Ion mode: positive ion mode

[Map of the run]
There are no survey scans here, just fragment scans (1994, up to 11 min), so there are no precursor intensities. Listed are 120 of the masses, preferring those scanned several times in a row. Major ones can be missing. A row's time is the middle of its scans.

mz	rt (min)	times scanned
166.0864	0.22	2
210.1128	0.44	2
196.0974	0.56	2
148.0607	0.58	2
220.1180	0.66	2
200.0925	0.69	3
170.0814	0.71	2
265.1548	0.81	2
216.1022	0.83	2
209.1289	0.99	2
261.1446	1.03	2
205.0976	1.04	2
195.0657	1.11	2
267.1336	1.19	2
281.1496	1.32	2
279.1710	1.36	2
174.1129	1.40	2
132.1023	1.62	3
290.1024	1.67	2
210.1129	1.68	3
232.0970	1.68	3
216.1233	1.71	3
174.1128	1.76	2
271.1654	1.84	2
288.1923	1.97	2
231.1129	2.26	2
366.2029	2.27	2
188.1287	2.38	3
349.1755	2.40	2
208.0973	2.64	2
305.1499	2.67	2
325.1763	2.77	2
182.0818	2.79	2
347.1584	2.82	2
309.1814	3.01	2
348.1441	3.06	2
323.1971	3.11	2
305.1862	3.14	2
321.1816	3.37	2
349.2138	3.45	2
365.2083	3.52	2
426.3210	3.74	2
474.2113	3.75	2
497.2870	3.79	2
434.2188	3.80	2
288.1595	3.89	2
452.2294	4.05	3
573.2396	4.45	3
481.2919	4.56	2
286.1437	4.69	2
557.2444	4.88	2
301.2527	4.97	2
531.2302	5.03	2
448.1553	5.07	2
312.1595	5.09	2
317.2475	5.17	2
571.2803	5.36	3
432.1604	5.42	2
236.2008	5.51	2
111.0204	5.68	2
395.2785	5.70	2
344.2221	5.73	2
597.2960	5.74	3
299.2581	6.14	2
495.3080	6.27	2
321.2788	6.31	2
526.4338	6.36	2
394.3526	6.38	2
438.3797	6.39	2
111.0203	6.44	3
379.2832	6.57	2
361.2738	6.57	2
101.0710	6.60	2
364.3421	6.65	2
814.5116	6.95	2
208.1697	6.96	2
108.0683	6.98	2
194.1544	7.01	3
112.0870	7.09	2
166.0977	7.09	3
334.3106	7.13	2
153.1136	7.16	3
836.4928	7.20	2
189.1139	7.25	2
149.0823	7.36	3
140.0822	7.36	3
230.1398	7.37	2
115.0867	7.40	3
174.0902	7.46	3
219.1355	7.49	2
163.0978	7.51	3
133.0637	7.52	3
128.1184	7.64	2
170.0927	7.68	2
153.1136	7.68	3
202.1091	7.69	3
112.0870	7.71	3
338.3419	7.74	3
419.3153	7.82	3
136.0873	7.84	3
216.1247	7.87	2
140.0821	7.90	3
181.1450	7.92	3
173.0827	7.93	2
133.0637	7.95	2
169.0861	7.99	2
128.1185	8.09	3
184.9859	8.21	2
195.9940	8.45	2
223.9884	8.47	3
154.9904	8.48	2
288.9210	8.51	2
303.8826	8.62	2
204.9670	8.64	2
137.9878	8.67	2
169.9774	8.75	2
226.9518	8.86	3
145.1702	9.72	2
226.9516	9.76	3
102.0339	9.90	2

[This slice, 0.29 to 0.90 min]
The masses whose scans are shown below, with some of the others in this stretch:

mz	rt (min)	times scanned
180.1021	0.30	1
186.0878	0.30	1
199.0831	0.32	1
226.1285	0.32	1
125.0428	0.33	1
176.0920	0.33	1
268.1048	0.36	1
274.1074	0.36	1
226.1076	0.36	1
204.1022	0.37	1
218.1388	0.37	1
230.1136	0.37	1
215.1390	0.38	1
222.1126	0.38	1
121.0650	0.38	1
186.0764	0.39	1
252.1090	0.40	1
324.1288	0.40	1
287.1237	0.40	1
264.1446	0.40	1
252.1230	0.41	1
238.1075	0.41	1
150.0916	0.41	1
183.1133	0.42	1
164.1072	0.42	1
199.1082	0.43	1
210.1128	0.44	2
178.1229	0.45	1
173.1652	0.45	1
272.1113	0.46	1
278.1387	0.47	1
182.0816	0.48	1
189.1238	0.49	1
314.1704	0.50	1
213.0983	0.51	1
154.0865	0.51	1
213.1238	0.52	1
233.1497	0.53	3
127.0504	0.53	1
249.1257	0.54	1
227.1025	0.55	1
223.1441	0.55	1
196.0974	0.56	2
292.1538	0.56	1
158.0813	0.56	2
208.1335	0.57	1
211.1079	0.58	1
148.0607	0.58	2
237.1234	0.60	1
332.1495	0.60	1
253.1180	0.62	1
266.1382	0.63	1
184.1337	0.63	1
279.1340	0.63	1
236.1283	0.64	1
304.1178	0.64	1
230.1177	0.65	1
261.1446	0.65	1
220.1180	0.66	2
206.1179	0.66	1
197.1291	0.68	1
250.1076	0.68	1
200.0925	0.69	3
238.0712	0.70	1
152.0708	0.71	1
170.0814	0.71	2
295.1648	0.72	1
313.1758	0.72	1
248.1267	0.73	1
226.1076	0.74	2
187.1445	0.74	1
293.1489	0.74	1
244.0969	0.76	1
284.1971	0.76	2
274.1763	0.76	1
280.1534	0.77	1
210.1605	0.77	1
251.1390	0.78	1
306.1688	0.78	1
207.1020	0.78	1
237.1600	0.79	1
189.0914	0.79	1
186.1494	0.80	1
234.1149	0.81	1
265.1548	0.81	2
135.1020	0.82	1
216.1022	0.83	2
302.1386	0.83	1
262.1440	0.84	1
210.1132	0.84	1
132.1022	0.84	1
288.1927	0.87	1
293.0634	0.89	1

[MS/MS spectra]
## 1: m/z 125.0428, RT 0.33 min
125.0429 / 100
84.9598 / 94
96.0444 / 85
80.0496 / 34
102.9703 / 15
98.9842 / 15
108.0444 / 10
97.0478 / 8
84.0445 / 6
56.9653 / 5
Composition C6H6NO2+; not identified further. What was isolated is the M+1 isotope of that ion.

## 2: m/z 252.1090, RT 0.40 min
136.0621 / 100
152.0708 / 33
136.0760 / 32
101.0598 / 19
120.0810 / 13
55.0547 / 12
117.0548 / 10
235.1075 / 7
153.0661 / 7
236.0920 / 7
Likely Deoxyadenosine, Nc1ncnc2c1ncn2C1CC(O)C(CO)O1 (C10H13N5O3, [M+H]+). Estimated probability 0.78.
Annotated peaks: 153.0661 C7H9N2O2+ (C3H5N3O lost); 152.0708 C8H10NO2+ (C2H4N4O lost); 136.0760 C8H10NO+ (C2H4N4O2 lost); 136.0621 C5H6N5+ protonated adenine; 120.0810 C8H10N+ (C2H4N4O3 lost); 117.0548 C5H9O3+ from *C1CC(O)C(CO)O1; 101.0598 C5H9O2+ (C5H5N5O lost); 55.0547 C4H7+ (C6H7N5O3 lost)
Structure candidates for C10H13N5O3 [M+H]+, most likely first: 78% Deoxyadenosine, Nc1ncnc2c1ncn2C1CC(O)C(CO)O1; 5% cordycepin, Nc1ncnc2c1ncn2C1OC(CO)CC1O; 17% not listed

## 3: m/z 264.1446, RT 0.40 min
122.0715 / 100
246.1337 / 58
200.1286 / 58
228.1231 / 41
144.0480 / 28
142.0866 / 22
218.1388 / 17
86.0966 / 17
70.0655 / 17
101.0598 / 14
Ion C11H22NO6+, likely [M+H]+ of C11H21NO6; structure open. Estimated probability 0.97.
Annotated peaks: 246.1337 C11H20NO5+ (H2O lost); 228.1231 C11H18NO4+ (2 H2O lost); 218.1388 C10H20NO4+ (CH2O2 lost); 200.1286 C10H18NO3+ (CH2O2 + H2O lost); 142.0866 C7H12NO2+ (C4H10O4 lost); 101.0598 C5H9O2+ (C6H13NO4 lost); 86.0966 C5H12N+ (C6H10O6 lost); 70.0655 C4H8N+ (C7H14O6 lost)

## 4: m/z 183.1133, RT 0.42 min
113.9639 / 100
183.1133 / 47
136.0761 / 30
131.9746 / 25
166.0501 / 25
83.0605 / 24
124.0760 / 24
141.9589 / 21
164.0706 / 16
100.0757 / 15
Tentative composition C9H15N2O2+. This spectrum alone may not be enough to confirm it. Some main peaks are unassigned, so the spectrum may be mixed.

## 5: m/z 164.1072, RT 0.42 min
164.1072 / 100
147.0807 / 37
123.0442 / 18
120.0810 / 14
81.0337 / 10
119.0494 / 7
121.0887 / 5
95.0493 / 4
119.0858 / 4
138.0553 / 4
Ion C10H14NO+, likely [M+H]+ of C10H13NO; structure open. Estimated probability 0.84.
Annotated peaks: 164.1072 C10H14NO+ (precursor); 147.0807 C10H11O+ (NH3 lost); 121.0887 C8H11N+•; 120.0810 C8H10N+ (C2H4O lost); 119.0858 C9H11+ (CH3NO lost); 119.0494 C8H7O+ (C2H7N lost); 95.0493 C6H7O+ (C4H7N lost); 81.0337 C5H5O+ (C5H9N lost)

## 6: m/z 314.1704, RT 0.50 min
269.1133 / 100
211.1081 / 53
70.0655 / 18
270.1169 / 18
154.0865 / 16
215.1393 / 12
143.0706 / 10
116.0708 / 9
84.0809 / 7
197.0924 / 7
Tentative composition C14H24N3O5+. Estimated probability 0.66.
Annotated peaks: 269.1133 C12H17N2O5+ (C2H7N lost); 215.1393 C10H19N2O3+ (C4H5NO2 lost); 211.1081 C10H15N2O3+ (C4H9NO2 lost); 197.0924 C9H13N2O3+ (C5H11NO2 lost); 154.0865 C8H12NO2+ (C6H12N2O3 lost); 143.0706 C7H11O3+ (C7H13N3O2 lost); 116.0708 C5H10NO2+ (C9H14N2O3 lost); 84.0809 C5H10N+; 70.0655 C4H8N+

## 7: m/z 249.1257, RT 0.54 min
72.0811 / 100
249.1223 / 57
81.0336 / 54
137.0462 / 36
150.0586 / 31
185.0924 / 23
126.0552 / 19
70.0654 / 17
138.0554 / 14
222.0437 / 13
Low-mass fragments fit 138.0554 C7H8NO2+, 81.0336 C5H5O+, 72.0811 C4H10N+, 70.0654 C4H8N+. Formula: undetermined. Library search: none.

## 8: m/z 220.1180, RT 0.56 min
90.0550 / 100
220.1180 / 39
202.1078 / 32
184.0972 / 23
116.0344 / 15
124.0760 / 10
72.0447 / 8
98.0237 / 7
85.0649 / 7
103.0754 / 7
Putatively pantothenic acid (C9H17NO5, [M+H]+): CC(C)(CO)C(O)C(=O)NCCC(=O)O. Belongs to Organic oxygen compounds / Organooxygen compounds.
Annotated peaks: 220.1180 C9H18NO5+ (precursor); 202.1078 C9H16NO4+ (H2O lost); 184.0972 C9H14NO3+ (2 H2O lost); 124.0760 C7H10NO+; 116.0344 C4H6NO3+ from *C(=O)NCCC(=O)O; 103.0754 C5H11O2+ from *C(O)C(C)(C)CO; 98.0237 C4H4NO2+; 90.0550 C3H8NO2+ (C6H10O3 lost); 85.0649 C5H9O+ (C4H9NO4 lost); 72.0447 C3H6NO+ (C6H12O4 lost)

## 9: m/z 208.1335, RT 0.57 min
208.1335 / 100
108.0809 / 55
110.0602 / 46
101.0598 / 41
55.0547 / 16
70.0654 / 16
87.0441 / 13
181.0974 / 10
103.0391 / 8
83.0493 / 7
Composition C12H18NO2+; not identified further. Estimated probability 1.00.
Annotated peaks: 208.1335 C12H18NO2+ (precursor); 110.0602 C6H8NO+ (C6H10O lost); 108.0809 C7H10N+ (C5H8O2 lost); 101.0598 C5H9O2+ (C7H9N lost); 87.0441 C4H7O2+ (C8H11N lost); 83.0493 C5H7O+ (C7H11NO lost); 70.0654 C4H8N+ (C8H10O2 lost); 55.0547 C4H7+ (C8H11NO2 lost)

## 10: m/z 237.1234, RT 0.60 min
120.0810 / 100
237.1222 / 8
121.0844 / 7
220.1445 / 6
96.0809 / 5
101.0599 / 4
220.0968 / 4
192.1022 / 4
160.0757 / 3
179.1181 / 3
Composition C12H17N2O3+; not identified further. Estimated probability 1.00.
Annotated peaks: 237.1222 C12H17N2O3+ (precursor); 120.0810 C8H10N+ (C4H7NO3 lost); 96.0809 C6H10N+ (C6H7NO3 lost)

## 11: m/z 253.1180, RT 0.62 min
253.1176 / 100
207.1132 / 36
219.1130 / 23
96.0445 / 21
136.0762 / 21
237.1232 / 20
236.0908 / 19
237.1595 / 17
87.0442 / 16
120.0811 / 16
Composition C12H17N2O4+; not identified further. Estimated probability 1.00.
Annotated peaks: 253.1176 C12H17N2O4+ (precursor); 207.1132 C11H15N2O2+ (CH2O2 lost); 136.0762 C8H10NO+ (C4H7NO3 lost); 120.0811 C8H10N+ (C4H7NO4 lost); 96.0445 C5H6NO+ (C7H11NO3 lost); 87.0442 C4H7O2+ (C8H10N2O2 lost)

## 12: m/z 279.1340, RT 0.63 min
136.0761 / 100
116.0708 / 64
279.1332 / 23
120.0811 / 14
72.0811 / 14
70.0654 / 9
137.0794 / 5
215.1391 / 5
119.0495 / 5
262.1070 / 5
Level 2: tyrosyl-proline | C14H18N2O4 | [M+H]+ | c1cc(O)ccc1CC(N)C(=O)N1CCCC1C(=O)O. (Organic acids and derivatives > Carboxylic acids and derivatives).
Annotated peaks: 279.1332 C14H19N2O4+ (precursor); 262.1070 C14H16NO4+ (NH3 lost); 136.0761 C8H10NO+ tyrosine immonium; 120.0811 C8H10N+ phenylalanine immonium; 119.0495 C8H7O+ (C6H12N2O3 lost); 116.0708 C5H10NO2+ from *N1CCCC1C(=O)O; 72.0811 C4H10N+; 70.0654 C4H8N+ pyrrolinium (proline/pyrrolidine immonium)

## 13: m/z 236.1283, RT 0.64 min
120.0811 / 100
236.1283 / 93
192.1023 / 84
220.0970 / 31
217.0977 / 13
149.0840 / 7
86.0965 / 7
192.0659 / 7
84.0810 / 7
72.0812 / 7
Ion C13H18NO3+, likely [M+H]+ of C13H17NO3; structure open. Estimated probability 0.94.
Annotated peaks: 236.1283 C13H18NO3+ (precursor); 220.0970 C12H14NO3+ (CH4 lost); 192.1023 C11H14NO2+ (C2H4O lost); 192.0659 C10H10NO3+ (C3H8 lost); 120.0811 C8H10N+ (C5H8O3 lost); 86.0965 C5H12N+ (C8H6O3 lost); 84.0810 C5H10N+ (C8H8O3 lost); 72.0812 C4H10N+ (C9H8O3 lost)

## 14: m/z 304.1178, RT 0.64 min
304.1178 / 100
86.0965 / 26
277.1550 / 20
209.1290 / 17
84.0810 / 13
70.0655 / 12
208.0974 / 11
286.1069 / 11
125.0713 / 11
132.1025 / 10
Neutral losses: H2O to 286.1069. Low-mass fragments fit 132.1025 C6H14NO2+, 125.0713 C6H9N2O+, 86.0965 C5H12N+, 84.0810 C5H10N+, 70.0655 C4H8N+. Formula: undetermined. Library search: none.

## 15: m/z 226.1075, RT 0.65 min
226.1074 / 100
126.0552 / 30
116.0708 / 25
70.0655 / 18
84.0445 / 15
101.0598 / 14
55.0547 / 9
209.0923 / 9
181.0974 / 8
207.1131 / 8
Composition C11H16NO4+; not identified further. Estimated probability 0.98.
Annotated peaks: 226.1074 C11H16NO4+ (precursor); 126.0552 C6H8NO2+ (C5H8O2 lost); 116.0708 C5H10NO2+ (C6H6O2 lost); 101.0598 C5H9O2+ (C6H7NO2 lost); 84.0445 C4H6NO+ (C7H10O3 lost); 70.0655 C4H8N+ (C7H8O4 lost); 55.0547 C4H7+ (C7H9NO4 lost)

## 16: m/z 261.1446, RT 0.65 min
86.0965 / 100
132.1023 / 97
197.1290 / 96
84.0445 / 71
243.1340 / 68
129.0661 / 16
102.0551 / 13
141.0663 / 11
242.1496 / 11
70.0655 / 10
Ion C11H21N2O5+, likely [M+H]+ of C11H20N2O5; structure open. Estimated probability 0.97. Likely class: Carboxylic acids and derivatives.
Annotated peaks: 243.1340 C11H19N2O4+ (H2O lost); 197.1290 C10H17N2O2+ (CH2O2 + H2O lost); 141.0663 C6H9N2O2+ (C5H12O3 lost); 132.1023 C6H14NO2+ (C5H7NO3 lost); 129.0661 C5H9N2O2+ (C6H12O3 lost); 102.0551 C4H8NO2+ (C7H13NO3 lost); 86.0965 C5H12N+ (C6H9NO5 lost); 84.0445 C4H6NO+ (C7H15NO4 lost); 70.0655 C4H8N+ (C7H13NO5 lost)
Structure candidates for C11H20N2O5 [M+H]+, most likely first: 43% glutamylisoleucine, CCC(C)C(NC(=O)C(N)CCC(=O)O)C(=O)O; 3% Glu-Leu, CC(C)CC(NC(=O)C(N)CCC(=O)O)C(=O)O; 3% gamma-Glu-Ile, CCC(C)C(NC(=O)CCC(N)C(=O)O)C(=O)O; 51% not listed

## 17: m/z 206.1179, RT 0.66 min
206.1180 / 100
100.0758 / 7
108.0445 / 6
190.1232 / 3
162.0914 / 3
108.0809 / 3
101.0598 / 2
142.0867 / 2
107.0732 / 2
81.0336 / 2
Composition C12H16NO2+; not identified further. Estimated probability 0.93.
Annotated peaks: 206.1180 C12H16NO2+ (precursor); 162.0914 C10H12NO+ (C2H4O lost); 142.0867 C7H12NO2+ (C5H4 lost); 108.0809 C7H10N+ (C5H6O2 lost); 108.0445 C6H6NO+ (C6H10O lost); 107.0732 C7H9N+•; 101.0598 C5H9O2+ (C7H7N lost); 100.0758 C5H10NO+ (C7H6O lost); 81.0336 C5H5O+ (C7H11NO lost)

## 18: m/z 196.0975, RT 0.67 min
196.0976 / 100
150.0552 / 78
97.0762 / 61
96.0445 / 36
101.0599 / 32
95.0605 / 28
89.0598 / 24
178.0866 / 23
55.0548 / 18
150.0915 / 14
Ion C10H14NO3+, likely [M+H]+ of C10H13NO3; structure open. Estimated probability 0.75.
Annotated peaks: 196.0976 C10H14NO3+ (precursor); 178.0866 C10H12NO2+ (H2O lost); 150.0915 C9H12NO+ (CH2O2 lost); 150.0552 C8H8NO2+ (C2H6O lost); 101.0599 C5H9O2+ (C5H5NO lost); 96.0445 C5H6NO+ (C5H8O2 lost); 89.0598 C4H9O2+ (C6H5NO lost); 55.0548 C4H7+ (C6H7NO3 lost)

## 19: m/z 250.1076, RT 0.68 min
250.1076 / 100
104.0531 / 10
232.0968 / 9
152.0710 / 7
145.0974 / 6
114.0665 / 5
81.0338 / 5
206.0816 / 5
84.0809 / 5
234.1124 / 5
Tentative composition C13H16NO4+. Estimated probability 0.80.
Annotated peaks: 250.1076 C13H16NO4+ (precursor); 232.0968 C13H14NO3+ (H2O lost); 206.0816 C11H12NO3+ (C2H4O lost); 152.0710 C8H10NO2+ (C5H6O2 lost); 84.0809 C5H10N+ (C8H6O4 lost); 81.0338 C5H5O+ (C8H11NO3 lost)

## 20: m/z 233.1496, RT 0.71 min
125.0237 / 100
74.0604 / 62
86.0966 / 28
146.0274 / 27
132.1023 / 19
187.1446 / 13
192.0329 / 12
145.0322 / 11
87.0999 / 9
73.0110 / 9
Ion C10H21N2O4+, likely [M+H]+ of C10H20N2O4; structure open. Estimated probability 0.98. Likely class: Carboxylic acids and derivatives.
Annotated peaks: 187.1446 C9H19N2O2+ (CH2O2 lost); 132.1023 C6H14NO2+ (C4H7NO2 lost); 125.0237 C6H5O3+; 86.0966 C5H12N+ (C5H9NO4 lost); 74.0604 C3H8NO+ (C7H13NO3 lost)

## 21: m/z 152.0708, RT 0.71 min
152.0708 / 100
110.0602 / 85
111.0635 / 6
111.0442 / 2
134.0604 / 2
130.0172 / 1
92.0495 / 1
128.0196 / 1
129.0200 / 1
Composition C8H10NO2+; not identified further. Estimated probability 1.00.
Annotated peaks: 152.0708 C8H10NO2+ (precursor); 110.0602 C6H8NO+ (C2H2O lost)

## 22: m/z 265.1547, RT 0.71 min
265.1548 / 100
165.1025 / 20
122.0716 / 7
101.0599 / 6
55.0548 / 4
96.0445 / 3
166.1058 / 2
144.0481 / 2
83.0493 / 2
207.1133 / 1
Composition C14H21N2O3+; not identified further. Estimated probability 0.99.
Annotated peaks: 265.1548 C14H21N2O3+ (precursor); 207.1133 C11H15N2O2+ (C3H6O lost); 165.1025 C9H13N2O+ (C5H8O2 lost); 101.0599 C5H9O2+ (C9H12N2O lost); 96.0445 C5H6NO+ (C9H15NO2 lost); 83.0493 C5H7O+ (C9H14N2O2 lost); 55.0548 C4H7+

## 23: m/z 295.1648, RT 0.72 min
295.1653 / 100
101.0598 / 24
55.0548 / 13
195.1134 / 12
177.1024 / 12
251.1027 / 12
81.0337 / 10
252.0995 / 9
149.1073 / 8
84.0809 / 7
Tentative composition C15H23N2O4+. Estimated probability 0.81.
Annotated peaks: 295.1653 C15H23N2O4+ (precursor); 251.1027 C12H15N2O4+ (C3H8 lost); 195.1134 C10H15N2O2+ (C5H8O2 lost); 177.1024 C10H13N2O+ (C5H10O3 lost); 149.1073 C9H13N2+ (C6H10O4 lost); 101.0598 C5H9O2+ (C10H14N2O2 lost); 84.0809 C5H10N+; 81.0337 C5H5O+; 55.0548 C4H7+

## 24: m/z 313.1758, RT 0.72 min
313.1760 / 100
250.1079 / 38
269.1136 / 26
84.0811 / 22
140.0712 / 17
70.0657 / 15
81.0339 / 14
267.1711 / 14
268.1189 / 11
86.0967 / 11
Ion C15H25N2O5+, likely [M+H]+ of C15H24N2O5; structure open. Estimated probability 0.82.
Annotated peaks: 313.1760 C15H25N2O5+ (precursor); 269.1136 C12H17N2O5+ (C3H8 lost); 268.1189 C13H18NO5+ (C2H7N lost); 267.1711 C14H23N2O3+ (CH2O2 lost); 250.1079 C13H16NO4+; 140.0712 C7H10NO2+ (C8H15NO3 lost); 86.0967 C5H12N+; 84.0811 C5H10N+; 81.0339 C5H5O+; 70.0657 C4H8N+

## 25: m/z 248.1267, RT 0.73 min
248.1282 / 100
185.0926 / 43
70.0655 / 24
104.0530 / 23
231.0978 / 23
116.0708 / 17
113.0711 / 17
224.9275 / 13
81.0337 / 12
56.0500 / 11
Low-mass fragments fit 116.0708 C5H10NO2+, 113.0711 C5H9N2O+, 81.0337 C5H5O+, 70.0655 C4H8N+, 56.0500 C3H6N+. Formula: undetermined. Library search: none.

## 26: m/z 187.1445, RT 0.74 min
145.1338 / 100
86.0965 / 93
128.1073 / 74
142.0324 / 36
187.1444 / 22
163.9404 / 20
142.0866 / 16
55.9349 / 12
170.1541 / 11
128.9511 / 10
[M+H]+ of C9H18N2O2: N-(5-acetamidopentyl)acetamide, CC(=O)NCCCCCNC(C)=O, or an isomer much like it. Estimated probability 0.93. Likely class: Carboxylic acids and derivatives.
Annotated peaks: 187.1444 C9H19N2O2+ (precursor); 145.1338 C7H17N2O+ (C2H2O lost); 142.0866 C7H12NO2+ (C2H7N lost); 128.1073 C7H14NO+ (C2H5NO lost); 86.0965 C5H12N+ (C4H7NO2 lost)
Structure candidates for C9H18N2O2 [M+H]+, most likely first: 47% N-(5-acetamidopentyl)acetamide, CC(=O)NCCCCCNC(C)=O; 53% not listed

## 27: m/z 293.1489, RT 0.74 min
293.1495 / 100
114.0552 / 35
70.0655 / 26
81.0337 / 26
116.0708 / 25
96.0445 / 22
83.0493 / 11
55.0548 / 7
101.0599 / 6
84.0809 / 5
Formula candidates: C15H21N2O4+, score 0.72. Top candidate: [M+H]+ of C15H20N2O4. Under C15H21N2O4+: assigned product ions: 116.0708 C5H10NO2+, 114.0552 C5H8NO2+, 101.0599 C5H9O2+, 96.0445 C5H6NO+, 84.0809 C5H10N+, 83.0493 C5H7O+, 81.0337 C5H5O+, 70.0655 C4H8N+, 55.0548 C4H7+. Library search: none.

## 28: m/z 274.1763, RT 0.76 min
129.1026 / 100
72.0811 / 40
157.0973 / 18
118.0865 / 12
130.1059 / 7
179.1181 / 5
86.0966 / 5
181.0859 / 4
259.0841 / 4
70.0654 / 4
Ion C12H24N3O4+, likely [M+H]+ of C12H23N3O4; structure open. Estimated probability 0.97.
Annotated peaks: 181.0859 C10H13O3+; 179.1181 C10H15N2O+; 157.0973 C7H13N2O2+ (C5H11NO2 lost); 129.1026 C6H13N2O+ (C6H11NO3 lost); 118.0865 C5H12NO2+ (C7H12N2O2 lost); 86.0966 C5H12N+ (C7H12N2O4 lost); 72.0811 C4H10N+; 70.0654 C4H8N+
Structure candidates for C12H23N3O4 [M+H]+, most likely first: 45% Gly-Val-Val, CC(C)C(NC(=O)C(NC(=O)CN)C(C)C)C(=O)O; 5% Val-Gly-Val, CC(C)C(N)C(=O)NCC(=O)NC(C(=O)O)C(C)C; 50% not listed

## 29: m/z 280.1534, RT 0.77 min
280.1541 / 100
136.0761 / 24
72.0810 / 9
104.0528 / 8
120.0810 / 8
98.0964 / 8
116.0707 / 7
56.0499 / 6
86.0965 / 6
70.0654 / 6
Tentative composition C15H22NO4+. A better scan would help confirm this. Estimated probability 0.90.
Annotated peaks: 280.1541 C15H22NO4+ (precursor); 136.0761 C8H10NO+ (C7H12O3 lost); 120.0810 C8H10N+ (C7H12O4 lost); 116.0707 C5H10NO2+ (C10H12O2 lost); 98.0964 C6H12N+ (C9H10O4 lost); 86.0965 C5H12N+ (C10H10O4 lost); 72.0810 C4H10N+; 70.0654 C4H8N+; 56.0499 C3H6N+

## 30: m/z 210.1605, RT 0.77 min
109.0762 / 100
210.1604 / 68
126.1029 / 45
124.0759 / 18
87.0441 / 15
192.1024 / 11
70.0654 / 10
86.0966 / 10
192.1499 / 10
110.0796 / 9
Ion C11H20N3O+, likely [M+H]+ of C11H19N3O; structure open. This spectrum alone may not be enough to confirm it. Estimated probability 0.70.
Annotated peaks: 210.1604 C11H20N3O+ (precursor); 192.1499 C11H18N3+ (H2O lost); 126.1029 C6H12N3+ (C5H8O lost); 124.0759 C7H10NO+ (C4H10N2 lost); 109.0762 C6H9N2+ (C5H11NO lost); 86.0966 C5H12N+ (C6H8N2O lost); 70.0654 C4H8N+ (C7H12N2O lost)

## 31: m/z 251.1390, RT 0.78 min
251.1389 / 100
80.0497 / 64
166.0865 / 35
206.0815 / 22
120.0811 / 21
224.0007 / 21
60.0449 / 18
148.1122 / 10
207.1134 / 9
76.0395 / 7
Composition C13H19N2O3+; not identified further. Estimated probability 0.94. Likely class: Carboxylic acids and derivatives.
Annotated peaks: 251.1389 C13H19N2O3+ (precursor); 207.1134 C11H15N2O2+ (C2H4O lost); 206.0815 C11H12NO3+ (C2H7N lost); 166.0865 C9H12NO2+ (C4H7NO lost); 148.1122 C10H14N+ (C3H5NO3 lost); 120.0811 C8H10N+ (C5H9NO3 lost); 80.0497 C5H6N+ (C8H13NO3 lost); 76.0395 C2H6NO2+ (C11H13NO lost); 60.0449 C2H6NO+ (C11H13NO2 lost)

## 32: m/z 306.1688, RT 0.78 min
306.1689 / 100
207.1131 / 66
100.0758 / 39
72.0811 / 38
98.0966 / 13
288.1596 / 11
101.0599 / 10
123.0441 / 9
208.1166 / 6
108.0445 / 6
Tentative composition C17H24NO4+. Estimated probability 0.87.
Annotated peaks: 306.1689 C17H24NO4+ (precursor); 288.1596 C17H22NO3+ (H2O lost); 123.0441 C7H7O2+ (C10H17NO2 lost); 108.0445 C6H6NO+ (C11H18O3 lost); 101.0599 C5H9O2+; 100.0758 C5H10NO+; 98.0966 C6H12N+; 72.0811 C4H10N+

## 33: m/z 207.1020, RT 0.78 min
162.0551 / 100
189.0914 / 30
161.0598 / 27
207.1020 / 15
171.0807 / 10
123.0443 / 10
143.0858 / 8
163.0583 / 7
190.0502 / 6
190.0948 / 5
Tentative composition C12H15O3+. Some main peaks are unassigned, so the spectrum may be mixed.

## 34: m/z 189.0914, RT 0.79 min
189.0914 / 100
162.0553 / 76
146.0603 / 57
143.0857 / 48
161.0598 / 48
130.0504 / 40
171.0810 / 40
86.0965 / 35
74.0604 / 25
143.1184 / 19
Neutral losses: H2O to 171.0810, C2H4 to 161.0598, CH2O2 to 143.0857. Low-mass fragments fit 143.0857 C11H11+, 86.0965 C5H12N+. Formula: undetermined. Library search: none.

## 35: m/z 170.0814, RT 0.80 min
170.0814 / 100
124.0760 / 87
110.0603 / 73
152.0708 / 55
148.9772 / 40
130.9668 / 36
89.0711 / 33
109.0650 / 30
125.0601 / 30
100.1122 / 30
Composition C8H12NO3+; not identified further. Estimated probability 0.99.
Annotated peaks: 170.0814 C8H12NO3+ (precursor); 152.0708 C8H10NO2+ (H2O lost); 125.0601 C7H9O2+ (CH3NO lost); 124.0760 C7H10NO+ (CH2O2 lost); 110.0603 C6H8NO+ (C2H4O2 lost); 109.0650 C7H9O+ (CH3NO2 lost)

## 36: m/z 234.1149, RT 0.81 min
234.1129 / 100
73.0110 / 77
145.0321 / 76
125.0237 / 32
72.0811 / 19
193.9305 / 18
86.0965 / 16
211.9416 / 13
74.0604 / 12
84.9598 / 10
Low-mass fragments fit 86.0965 C5H12N+, 74.0604 C3H8NO+, 72.0811 C4H10N+. Formula: undetermined. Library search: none.

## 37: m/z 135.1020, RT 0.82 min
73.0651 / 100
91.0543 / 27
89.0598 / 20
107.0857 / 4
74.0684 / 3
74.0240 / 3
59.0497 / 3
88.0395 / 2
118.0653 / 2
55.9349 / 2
Likely 2-(2-Ethoxyethoxy)ethanol, CCOCCOCCO (C6H14O3, [M+H]+). Estimated probability 0.78. Likely class: Organooxygen compounds.
Annotated peaks: 89.0598 C4H9O2+ (C2H6O lost); 73.0651 C4H9O+ from *CCOCC
Structure candidates for C6H14O3 [M+H]+, most likely first: 78% 2-(2-Ethoxyethoxy)ethanol, CCOCCOCCO; 22% not listed

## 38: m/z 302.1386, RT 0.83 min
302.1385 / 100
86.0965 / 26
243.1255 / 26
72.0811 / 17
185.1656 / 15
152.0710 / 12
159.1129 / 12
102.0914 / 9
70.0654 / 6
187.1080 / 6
Tentative composition C17H20NO4+. A better scan would help confirm this. Estimated probability 0.83.
Annotated peaks: 302.1385 C17H20NO4+ (precursor); 243.1255 C15H17NO2+•; 152.0710 C8H10NO2+ (C9H10O2 lost); 102.0914 C5H12NO+; 86.0965 C5H12N+; 72.0811 C4H10N+; 70.0654 C4H8N+

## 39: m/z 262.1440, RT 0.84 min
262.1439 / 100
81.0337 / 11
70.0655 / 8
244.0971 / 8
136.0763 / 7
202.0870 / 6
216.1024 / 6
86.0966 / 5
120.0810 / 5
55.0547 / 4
Ion C15H20NO3+, likely [M+H]+ of C15H19NO3; structure open. Estimated probability 0.79.
Annotated peaks: 262.1439 C15H20NO3+ (precursor); 216.1024 C13H14NO2+ (C2H6O lost); 202.0870 C12H12NO2+ (C3H8O lost); 136.0763 C8H10NO+ (C7H10O2 lost); 120.0810 C8H10N+ (C7H10O3 lost); 86.0966 C5H12N+ (C10H8O3 lost); 81.0337 C5H5O+ (C10H15NO2 lost); 70.0655 C4H8N+ (C11H12O3 lost); 55.0547 C4H7+

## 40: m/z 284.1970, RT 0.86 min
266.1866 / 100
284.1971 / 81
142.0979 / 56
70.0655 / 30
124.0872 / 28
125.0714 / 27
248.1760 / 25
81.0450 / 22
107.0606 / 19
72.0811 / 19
Ion C14H26N3O3+, likely [M+H]+ of C14H25N3O3; structure open. Estimated probability 0.88.
Annotated peaks: 284.1971 C14H26N3O3+ (precursor); 266.1866 C14H24N3O2+ (H2O lost); 248.1760 C14H22N3O+ (2 H2O lost); 142.0979 C6H12N3O+ (C8H14O2 lost); 125.0714 C6H9N2O+ (C8H17NO2 lost); 124.0872 C6H10N3+ (C8H16O3 lost); 107.0606 C6H7N2+ (C8H19NO3 lost); 81.0450 C4H5N2+; 72.0811 C4H10N+; 70.0655 C4H8N+

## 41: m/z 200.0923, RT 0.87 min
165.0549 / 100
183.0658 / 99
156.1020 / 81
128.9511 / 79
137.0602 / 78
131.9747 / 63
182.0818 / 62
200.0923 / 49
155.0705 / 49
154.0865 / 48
Composition C9H14NO4+; not identified further. Estimated probability 0.95.
Annotated peaks: 200.0923 C9H14NO4+ (precursor); 183.0658 C9H11O4+ (NH3 lost); 182.0818 C9H12NO3+ (H2O lost); 165.0549 C9H9O3+ (H2O + NH3 lost); 156.1020 C8H14NO2+ (CO2 lost); 155.0705 C8H11O3+ (CH3NO lost); 154.0865 C8H12NO2+ (CH2O2 lost); 137.0602 C8H9O2+ (CH5NO2 lost)

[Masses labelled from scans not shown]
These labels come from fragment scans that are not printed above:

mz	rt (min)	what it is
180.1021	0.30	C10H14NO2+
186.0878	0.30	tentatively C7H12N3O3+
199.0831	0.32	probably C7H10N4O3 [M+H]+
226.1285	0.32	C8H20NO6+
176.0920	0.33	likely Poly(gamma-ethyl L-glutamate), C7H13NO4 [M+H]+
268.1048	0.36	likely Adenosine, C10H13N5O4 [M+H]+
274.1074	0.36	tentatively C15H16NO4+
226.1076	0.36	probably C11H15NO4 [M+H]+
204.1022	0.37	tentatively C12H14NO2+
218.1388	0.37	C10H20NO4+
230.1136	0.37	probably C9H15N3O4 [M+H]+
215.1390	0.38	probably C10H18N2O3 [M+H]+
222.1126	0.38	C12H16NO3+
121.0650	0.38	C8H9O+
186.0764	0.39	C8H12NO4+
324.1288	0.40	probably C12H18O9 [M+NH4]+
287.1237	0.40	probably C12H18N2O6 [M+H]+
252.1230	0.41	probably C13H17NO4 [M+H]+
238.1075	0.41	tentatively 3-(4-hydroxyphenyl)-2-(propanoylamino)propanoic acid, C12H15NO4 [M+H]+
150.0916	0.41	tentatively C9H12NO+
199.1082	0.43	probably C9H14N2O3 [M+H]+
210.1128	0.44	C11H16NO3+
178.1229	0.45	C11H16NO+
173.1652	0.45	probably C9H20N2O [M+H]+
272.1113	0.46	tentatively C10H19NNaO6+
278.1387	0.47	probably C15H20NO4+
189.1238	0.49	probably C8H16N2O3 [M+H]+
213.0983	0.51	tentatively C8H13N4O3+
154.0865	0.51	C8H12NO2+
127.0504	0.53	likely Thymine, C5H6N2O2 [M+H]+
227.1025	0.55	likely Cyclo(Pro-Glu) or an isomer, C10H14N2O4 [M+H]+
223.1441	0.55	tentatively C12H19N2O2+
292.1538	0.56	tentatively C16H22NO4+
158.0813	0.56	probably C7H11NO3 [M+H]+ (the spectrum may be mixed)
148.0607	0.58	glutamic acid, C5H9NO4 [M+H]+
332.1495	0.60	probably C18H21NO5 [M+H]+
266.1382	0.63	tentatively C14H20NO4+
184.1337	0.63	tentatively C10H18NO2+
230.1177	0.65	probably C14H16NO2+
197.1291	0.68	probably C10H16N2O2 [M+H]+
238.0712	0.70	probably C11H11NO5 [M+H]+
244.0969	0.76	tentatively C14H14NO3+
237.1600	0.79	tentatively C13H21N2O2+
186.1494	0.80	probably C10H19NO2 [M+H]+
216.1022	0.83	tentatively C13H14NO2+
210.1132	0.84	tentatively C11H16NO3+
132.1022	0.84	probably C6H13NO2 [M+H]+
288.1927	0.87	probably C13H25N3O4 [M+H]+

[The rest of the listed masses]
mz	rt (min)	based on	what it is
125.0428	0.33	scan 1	perhaps an isotope peak of C6H6NO2+
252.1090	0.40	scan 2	likely Deoxyadenosine, C10H13N5O3 [M+H]+
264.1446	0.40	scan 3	probably C11H21NO6 [M+H]+
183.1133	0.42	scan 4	tentatively C9H15N2O2+ (the spectrum may be mixed)
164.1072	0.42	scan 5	probably C10H13NO [M+H]+
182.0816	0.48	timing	probably [M+H-NH3]+ of the molecule that gives 199.1082 (C9H14N2O3)
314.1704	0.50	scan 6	tentatively C14H24N3O5+
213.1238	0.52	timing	probably [M+NH4]+ of the molecule that gives 196.0974 (C10H13NO3)
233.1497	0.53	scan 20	probably C10H20N2O4 [M+H]+
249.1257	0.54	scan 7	unassigned
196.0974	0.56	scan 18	probably C10H13NO3 [M+H]+
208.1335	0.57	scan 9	C12H18NO2+
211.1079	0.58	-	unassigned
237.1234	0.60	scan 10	C12H17N2O3+
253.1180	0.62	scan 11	C12H17N2O4+
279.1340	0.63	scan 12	putatively tyrosyl-proline, C14H18N2O4 [M+H]+
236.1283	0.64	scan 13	probably C13H17NO3 [M+H]+
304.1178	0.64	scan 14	unassigned
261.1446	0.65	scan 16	probably C11H20N2O5 [M+H]+
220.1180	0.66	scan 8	putatively pantothenic acid, C9H17NO5 [M+H]+
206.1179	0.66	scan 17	C12H16NO2+
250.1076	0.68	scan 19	tentatively C13H16NO4+
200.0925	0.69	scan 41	C9H14NO4+
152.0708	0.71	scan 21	C8H10NO2+
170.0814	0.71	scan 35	C8H12NO3+
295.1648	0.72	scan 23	tentatively C15H23N2O4+
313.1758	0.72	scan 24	probably C15H24N2O5 [M+H]+
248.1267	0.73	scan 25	unassigned
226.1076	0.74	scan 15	C11H16NO4+
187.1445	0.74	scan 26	N-(5-acetamidopentyl)acetamide or an isomer, C9H18N2O2 [M+H]+
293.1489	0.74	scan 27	unassigned
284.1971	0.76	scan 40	probably C14H25N3O3 [M+H]+
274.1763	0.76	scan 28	probably C12H23N3O4 [M+H]+
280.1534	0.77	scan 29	tentatively C15H22NO4+
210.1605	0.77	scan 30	probably C11H19N3O [M+H]+
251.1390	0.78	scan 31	C13H19N2O3+
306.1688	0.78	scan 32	tentatively C17H24NO4+
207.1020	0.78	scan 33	tentatively C12H15O3+ (the spectrum may be mixed)
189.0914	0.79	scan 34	unassigned
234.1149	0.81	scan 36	unassigned
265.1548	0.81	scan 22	C14H21N2O3+
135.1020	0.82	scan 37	likely 2-(2-Ethoxyethoxy)ethanol, C6H14O3 [M+H]+, usually a lab contaminant
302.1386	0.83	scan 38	tentatively C17H20NO4+
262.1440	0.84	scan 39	probably C15H19NO3 [M+H]+
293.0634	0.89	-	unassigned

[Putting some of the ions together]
- At 0.43 min, 2 masses probably come from one molecule, C9H14N2O3: 199.1082 [M+H]+ and 182.0816 [M+H-NH3]+.
- At 0.56 min, 2 masses probably come from one molecule, C10H13NO3: 196.0974 [M+H]+ and 213.1238 [M+NH4]+.